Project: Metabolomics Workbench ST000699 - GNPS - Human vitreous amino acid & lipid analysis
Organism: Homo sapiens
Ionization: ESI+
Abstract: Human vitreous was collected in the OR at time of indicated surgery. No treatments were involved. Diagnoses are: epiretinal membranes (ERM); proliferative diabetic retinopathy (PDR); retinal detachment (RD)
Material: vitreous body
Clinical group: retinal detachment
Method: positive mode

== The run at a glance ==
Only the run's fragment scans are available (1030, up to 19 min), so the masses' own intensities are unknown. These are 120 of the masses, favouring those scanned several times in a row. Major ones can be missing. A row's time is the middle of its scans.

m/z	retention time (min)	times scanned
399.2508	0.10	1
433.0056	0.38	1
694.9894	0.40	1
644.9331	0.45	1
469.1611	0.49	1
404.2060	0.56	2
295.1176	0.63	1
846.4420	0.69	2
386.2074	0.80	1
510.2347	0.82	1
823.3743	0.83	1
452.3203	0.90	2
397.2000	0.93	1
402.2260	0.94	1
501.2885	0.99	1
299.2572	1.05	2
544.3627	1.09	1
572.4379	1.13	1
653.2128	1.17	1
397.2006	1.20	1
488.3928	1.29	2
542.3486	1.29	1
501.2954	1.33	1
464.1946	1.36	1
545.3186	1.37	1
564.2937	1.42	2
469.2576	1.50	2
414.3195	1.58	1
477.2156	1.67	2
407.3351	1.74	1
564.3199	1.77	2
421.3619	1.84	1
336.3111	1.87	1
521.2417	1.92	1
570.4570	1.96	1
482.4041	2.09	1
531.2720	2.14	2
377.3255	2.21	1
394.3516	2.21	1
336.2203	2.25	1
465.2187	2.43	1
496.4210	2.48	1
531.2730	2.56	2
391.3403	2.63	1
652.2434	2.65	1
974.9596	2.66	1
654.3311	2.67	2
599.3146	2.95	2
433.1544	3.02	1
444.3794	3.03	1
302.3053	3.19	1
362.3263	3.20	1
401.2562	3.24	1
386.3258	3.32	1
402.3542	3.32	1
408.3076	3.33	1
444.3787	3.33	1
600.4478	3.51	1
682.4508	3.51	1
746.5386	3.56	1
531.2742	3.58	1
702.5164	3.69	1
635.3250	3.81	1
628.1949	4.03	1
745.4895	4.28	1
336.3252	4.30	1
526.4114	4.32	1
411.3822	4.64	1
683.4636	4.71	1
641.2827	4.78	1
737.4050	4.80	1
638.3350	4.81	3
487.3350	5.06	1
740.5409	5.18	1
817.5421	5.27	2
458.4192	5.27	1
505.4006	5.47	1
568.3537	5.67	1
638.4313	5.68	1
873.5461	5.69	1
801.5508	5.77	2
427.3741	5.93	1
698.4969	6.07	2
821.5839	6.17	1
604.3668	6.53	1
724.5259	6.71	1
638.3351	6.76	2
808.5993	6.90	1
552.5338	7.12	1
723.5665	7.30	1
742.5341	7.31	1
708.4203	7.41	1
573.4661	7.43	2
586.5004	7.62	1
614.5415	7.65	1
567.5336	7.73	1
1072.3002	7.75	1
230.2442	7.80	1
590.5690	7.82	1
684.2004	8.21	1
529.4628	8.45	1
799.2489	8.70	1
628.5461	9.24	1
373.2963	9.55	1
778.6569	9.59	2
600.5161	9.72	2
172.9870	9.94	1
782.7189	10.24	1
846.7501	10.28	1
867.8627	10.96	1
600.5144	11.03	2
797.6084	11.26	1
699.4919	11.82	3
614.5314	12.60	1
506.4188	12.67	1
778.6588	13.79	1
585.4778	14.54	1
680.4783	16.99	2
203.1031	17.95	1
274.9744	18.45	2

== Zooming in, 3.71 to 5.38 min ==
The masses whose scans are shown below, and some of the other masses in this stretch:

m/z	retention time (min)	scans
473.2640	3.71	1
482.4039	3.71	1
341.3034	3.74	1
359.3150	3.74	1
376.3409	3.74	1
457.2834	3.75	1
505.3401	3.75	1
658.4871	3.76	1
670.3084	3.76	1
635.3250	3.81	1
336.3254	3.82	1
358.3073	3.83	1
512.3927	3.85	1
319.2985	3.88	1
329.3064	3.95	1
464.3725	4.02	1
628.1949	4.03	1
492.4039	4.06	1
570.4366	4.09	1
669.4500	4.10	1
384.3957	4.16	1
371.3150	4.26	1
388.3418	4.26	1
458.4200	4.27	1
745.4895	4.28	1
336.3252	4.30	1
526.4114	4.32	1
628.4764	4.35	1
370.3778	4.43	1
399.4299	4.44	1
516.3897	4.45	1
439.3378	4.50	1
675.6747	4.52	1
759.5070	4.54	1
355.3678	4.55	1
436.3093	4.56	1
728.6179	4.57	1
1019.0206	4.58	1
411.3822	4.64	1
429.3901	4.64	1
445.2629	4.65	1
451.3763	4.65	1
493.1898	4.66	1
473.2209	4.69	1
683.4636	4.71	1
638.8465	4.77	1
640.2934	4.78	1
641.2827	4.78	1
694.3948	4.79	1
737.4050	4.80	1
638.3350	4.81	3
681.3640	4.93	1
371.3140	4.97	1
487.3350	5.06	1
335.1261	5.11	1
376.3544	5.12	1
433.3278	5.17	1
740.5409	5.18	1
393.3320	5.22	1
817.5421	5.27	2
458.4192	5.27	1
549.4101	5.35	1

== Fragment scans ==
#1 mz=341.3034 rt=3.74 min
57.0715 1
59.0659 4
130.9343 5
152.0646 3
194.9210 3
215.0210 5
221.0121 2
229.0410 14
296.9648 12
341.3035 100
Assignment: Ion formula probably C21H41O3+. This ion alone may not settle the call.

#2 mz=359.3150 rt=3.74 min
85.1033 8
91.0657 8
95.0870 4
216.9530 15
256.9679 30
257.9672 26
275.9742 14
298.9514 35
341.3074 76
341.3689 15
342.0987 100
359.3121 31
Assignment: Ion formula probably C21H43O4+.

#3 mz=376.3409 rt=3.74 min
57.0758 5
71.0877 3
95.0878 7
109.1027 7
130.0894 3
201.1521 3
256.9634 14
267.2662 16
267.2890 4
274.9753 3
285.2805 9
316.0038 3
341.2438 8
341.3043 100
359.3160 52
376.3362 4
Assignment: A weak lead: MG 18:0, C21H42O4, [M+NH4]+. This scan alone may not settle the call. (p = 0.60).
Fragment ions: 359.3160 C21H43O4+ loss of NH3; 341.3043 C21H41O3+ loss of H2O + NH3; 285.2805 C18H37O2+ loss of C3H9NO2

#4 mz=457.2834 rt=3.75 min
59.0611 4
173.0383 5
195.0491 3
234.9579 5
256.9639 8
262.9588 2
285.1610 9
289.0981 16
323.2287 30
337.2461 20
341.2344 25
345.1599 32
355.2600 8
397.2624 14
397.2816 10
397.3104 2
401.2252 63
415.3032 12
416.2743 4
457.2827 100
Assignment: Precursor loses C2H4O2 to 397.2624. By mass alone: 59.0611 C2H7N2+.

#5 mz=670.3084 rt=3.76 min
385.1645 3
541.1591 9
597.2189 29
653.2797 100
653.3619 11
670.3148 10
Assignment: Tentative formulas, best first: C32H48NO14+ 0.18.

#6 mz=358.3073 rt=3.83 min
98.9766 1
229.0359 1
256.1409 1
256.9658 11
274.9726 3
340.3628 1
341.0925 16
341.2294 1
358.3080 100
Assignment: Ion formula C22H41NNaO+; adduct and structure open. This ion alone may not settle the call.

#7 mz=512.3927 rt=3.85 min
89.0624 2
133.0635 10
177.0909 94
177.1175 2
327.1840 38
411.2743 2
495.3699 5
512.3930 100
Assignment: Ion C29H54NO6+, likely [M+NH4]+ of C29H50O6; structure open. This scan alone may not settle the call. (p = 0.81).
Fragment ions: 512.3930 precursor; 495.3699 C29H51O6+ loss of NH3; 177.0909 C11H13O2+

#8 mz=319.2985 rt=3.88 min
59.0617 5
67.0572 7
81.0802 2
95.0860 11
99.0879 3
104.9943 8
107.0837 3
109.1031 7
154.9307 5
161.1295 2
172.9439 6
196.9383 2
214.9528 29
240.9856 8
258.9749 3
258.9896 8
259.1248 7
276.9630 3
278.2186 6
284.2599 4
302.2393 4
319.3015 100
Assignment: Ion formula probably C22H39O+. This scan alone may not settle the call.

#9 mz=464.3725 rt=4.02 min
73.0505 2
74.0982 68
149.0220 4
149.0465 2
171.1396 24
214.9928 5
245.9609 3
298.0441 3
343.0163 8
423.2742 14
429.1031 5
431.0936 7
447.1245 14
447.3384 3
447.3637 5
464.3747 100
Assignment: Ion formula probably C28H50NO4+. This scan alone may not settle the call.

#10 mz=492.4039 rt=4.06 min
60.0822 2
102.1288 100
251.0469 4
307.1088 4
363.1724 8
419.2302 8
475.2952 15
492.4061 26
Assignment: Tentative formulas, best first: C30H54NO4+ 0.23. By mass alone: 102.1288 C6H16N+.

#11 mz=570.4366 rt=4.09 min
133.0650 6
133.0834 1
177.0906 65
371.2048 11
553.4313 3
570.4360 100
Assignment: Tentative formulas, best first: C32H60NO7+ 0.56. Assuming C32H60NO7+: assigned product ions: 371.2048 C19H31O7+, 177.0906 C11H13O2+, 133.0650 C9H9O+.

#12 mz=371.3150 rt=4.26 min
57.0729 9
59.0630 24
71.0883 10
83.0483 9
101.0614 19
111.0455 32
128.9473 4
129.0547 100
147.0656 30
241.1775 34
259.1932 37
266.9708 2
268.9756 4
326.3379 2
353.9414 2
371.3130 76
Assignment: [M+H]+, C22H42O4, CCCCC(CC)COC(=O)CCCCC(=O)OCC(CC)CCCC, Di(2-ethylhexyl) adipate [level 2]. Class: Lipids and lipid-like molecules > Fatty Acyls.
Fragment ions: 371.3130 precursor; 147.0656 C6H11O4+; 129.0547 C6H9O3+; 83.0483 C5H7O+

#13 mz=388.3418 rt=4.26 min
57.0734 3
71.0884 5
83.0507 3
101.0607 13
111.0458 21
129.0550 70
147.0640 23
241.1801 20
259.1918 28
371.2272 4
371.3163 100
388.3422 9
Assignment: Elutes with scan 12, and the two masses fit one molecule, C22H42O4, as [M+H]+ there and [M+NH4]+ here. [M+NH4]+ of C22H42O4; probably Di(2-ethylhexyl) adipate, CCCCC(CC)COC(=O)CCCCC(=O)OCC(CC)CCCC or a near isomer. (p = 0.74). Likely class: Fatty Acyls.
Fragment ions: 388.3422 precursor; 371.3163 C22H43O4+ loss of NH3; 259.1918 C14H27O4+; 129.0550 C6H9O3+; 101.0607 C5H9O2+
Structure candidates for C22H42O4 [M+NH4]+, most likely first: Di(2-ethylhexyl) adipate, CCCCC(CC)COC(=O)CCCCC(=O)OCC(CC)CCCC (0.42); Dioctyl adipate, CCCCCCCCOC(=O)CCCCC(=O)OCCCCCCCC (0.07); not listed (0.51)

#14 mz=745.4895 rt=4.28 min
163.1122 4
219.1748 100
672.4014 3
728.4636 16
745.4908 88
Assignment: [M+NH4]+ of C44H61N3O6; best candidate, uncertain: CC(C)(C)c1cc(Cn2c(=O)n(Cc3cc(C(C)(C)C)c(O)c(C(C)(C)C)c3)c(=O)n(Cc3cc(C(C)(C)C)c(O)c(C(C)(C)C)c3)c2=O)ccc1O. (p = 0.67). Likely class: Benzene and substituted derivatives.
Fragment ions: 745.4908 precursor; 728.4636 C44H62N3O6+ loss of NH3; 219.1748 C15H23O+; 163.1122 C11H15O+
Structure candidates for C44H61N3O6 [M+NH4]+, most likely first: CC(C)(C)c1cc(Cn2c(=O)n(Cc3cc(C(C)(C)C)c(O)c(C(C)(C)C)c3)c(=O)n(Cc3cc(C(C)(C)C)c(O)c(C(C)(C)C)c3)c2=O)ccc1O (0.67); not listed (0.33)

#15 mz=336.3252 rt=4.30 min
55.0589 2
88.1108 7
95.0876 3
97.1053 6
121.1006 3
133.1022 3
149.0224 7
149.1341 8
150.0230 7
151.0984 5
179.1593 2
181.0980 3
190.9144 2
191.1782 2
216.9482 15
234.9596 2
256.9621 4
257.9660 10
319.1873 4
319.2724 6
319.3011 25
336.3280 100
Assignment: Precursor loses NH3 to 319.3011. By mass alone: 133.1022 C10H13+, 121.1006 C9H13+.

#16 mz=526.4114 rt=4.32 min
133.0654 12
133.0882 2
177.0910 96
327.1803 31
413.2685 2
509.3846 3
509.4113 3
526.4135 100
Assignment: Tentative formulas, best first: C30H56NO6+ 0.22.

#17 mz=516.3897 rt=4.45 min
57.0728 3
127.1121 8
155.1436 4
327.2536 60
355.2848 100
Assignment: Tentative formulas, best first: C28H54NO7+ 0.68. Assuming C28H54NO7+: peaks explained: 355.2848 C21H39O4+, 327.2536 C19H35O4+, 155.1436 C10H19O+, 127.1121 C8H15O+.

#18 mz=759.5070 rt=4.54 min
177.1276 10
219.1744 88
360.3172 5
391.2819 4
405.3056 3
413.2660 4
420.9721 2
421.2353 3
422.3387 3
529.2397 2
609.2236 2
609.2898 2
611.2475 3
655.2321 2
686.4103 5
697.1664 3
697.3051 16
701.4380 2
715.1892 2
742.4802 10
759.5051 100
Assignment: Tentative formulas, best first: C42H71N4O6S+ 0.09. Precursor loses NH3 to 742.4802.

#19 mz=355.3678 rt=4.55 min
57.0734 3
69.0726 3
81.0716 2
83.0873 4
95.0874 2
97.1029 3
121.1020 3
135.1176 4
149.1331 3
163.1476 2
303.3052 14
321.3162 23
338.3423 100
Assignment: Ion formula probably C22H47N2O+. (p = 0.81).
Fragment ions: 338.3423 C22H44NO+ loss of NH3; 135.1176 C10H15+

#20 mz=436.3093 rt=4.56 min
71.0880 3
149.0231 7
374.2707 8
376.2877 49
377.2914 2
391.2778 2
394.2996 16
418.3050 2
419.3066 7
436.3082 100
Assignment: Tentative formulas, best first: C22H46NO5S+ 0.10. Precursor loses C2H2O to 394.2996, C2H4O2 to 376.2877.

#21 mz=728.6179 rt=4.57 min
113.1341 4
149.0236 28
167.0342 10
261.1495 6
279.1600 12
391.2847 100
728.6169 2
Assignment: Tentative formulas, best first: C46H82NO5+ 0.78. Top candidate: [M+NH4]+ of C46H78O5. Assuming C46H82NO5+: assigned product ions: 391.2847 C24H39O4+, 279.1600 C16H23O4+, 261.1495 C16H21O3+, 167.0342 C8H7O4+, 149.0236 C8H5O3+.

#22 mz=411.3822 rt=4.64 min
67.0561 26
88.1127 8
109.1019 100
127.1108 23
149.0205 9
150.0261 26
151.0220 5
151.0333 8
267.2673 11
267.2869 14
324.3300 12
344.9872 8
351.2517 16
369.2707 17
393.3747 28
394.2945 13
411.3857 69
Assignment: Ion formula probably C26H51O3+. This scan alone may not settle the call.

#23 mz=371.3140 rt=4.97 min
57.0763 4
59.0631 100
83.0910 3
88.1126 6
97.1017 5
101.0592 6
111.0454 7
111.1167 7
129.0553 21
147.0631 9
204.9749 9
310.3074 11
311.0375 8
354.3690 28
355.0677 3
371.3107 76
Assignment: By mass alone: 129.0553 C6H9O3+, 111.1167 C8H15+, 88.1126 C5H14N+.

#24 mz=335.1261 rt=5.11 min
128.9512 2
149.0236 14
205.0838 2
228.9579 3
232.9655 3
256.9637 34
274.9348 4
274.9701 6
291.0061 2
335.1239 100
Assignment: Ion formula probably C19H20NaO4+.

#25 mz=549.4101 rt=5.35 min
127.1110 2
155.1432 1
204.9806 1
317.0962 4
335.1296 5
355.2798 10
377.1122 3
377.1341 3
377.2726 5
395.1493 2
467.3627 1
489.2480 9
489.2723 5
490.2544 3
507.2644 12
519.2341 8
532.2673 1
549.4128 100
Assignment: Ion formula probably C31H58NaO6+. This ion alone may not settle the call.

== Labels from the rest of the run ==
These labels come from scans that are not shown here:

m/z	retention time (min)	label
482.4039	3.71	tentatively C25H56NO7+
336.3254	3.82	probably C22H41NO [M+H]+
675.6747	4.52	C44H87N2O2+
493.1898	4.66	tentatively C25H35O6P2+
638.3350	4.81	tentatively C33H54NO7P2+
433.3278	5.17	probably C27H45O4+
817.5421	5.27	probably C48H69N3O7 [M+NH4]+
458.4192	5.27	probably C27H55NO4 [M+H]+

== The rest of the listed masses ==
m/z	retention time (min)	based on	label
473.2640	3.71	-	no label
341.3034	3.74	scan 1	tentatively C21H41O3+
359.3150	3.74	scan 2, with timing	probably [M+H]+ of the molecule that gives 376.3409 (tentatively MG 18:0)
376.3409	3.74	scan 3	tentatively MG 18:0, C21H42O4 [M+NH4]+
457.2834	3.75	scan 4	no label
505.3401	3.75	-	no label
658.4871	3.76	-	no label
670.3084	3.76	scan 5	no label
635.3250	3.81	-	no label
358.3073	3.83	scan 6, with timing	probably [M+Na]+ of the molecule that gives 336.3254 (C22H41NO)
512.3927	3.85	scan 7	probably C29H50O6 [M+NH4]+
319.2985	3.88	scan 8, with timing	probably [M+H-NH3]+ of the molecule that gives 336.3254 (C22H41NO)
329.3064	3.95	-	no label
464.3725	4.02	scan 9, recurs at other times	tentatively C28H50NO4+ (perhaps background, or a peak's tail)
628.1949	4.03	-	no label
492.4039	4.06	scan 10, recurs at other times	no label (perhaps background, or a peak's tail)
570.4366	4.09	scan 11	no label
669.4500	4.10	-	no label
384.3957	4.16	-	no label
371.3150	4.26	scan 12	putatively Di(2-ethylhexyl) adipate, C22H42O4 [M+H]+, usually a lab contaminant
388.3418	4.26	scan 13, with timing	probably [M+NH4]+ of the molecule that gives 371.3150 (putatively Di(2-ethylhexyl) adipate), usually a lab contaminant
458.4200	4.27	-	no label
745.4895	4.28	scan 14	tentatively CC(C)(C)c1cc(Cn2c(=O)n(Cc3cc(C(C)(C)C)c(O)c(C(C)(C)C)c3)c(=O)n(Cc3cc(C(C)(C)C)c(O)c(C(C)(C)C)c3)c2=O)ccc1O, C44H61N3O6 [M+NH4]+, usually a lab contaminant
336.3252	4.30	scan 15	no label
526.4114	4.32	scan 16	no label
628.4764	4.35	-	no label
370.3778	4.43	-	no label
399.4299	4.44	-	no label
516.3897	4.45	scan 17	no label
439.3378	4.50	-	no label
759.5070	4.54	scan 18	no label
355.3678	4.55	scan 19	tentatively C22H47N2O+
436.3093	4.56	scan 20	no label
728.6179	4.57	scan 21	no label
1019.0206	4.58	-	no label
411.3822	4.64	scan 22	tentatively C26H51O3+
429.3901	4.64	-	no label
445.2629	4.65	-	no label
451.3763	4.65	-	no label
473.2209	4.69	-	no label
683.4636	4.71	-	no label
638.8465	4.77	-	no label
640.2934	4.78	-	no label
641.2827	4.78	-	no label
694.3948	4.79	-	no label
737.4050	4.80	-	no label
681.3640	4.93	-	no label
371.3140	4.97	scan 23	no label
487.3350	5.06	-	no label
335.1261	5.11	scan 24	tentatively C19H20NaO4+
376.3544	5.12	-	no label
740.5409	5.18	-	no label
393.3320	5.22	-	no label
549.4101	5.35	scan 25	tentatively C31H58NaO6+

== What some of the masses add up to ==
- At 3.74 min, 2 masses probably come from one molecule, tentatively MG 18:0 (C21H42O4): 376.3409 [M+NH4]+ and 359.3150 [M+H]+.
- At 3.82 min, 3 masses probably come from one molecule, C22H41NO: 336.3254 [M+H]+, 358.3073 [M+Na]+ and 319.2985 [M+H-NH3]+.
- At 4.26 min, 2 masses probably come from one molecule, putatively Di(2-ethylhexyl) adipate (C22H42O4), usually a lab contaminant: 371.3150 [M+H]+ and 388.3418 [M+NH4]+.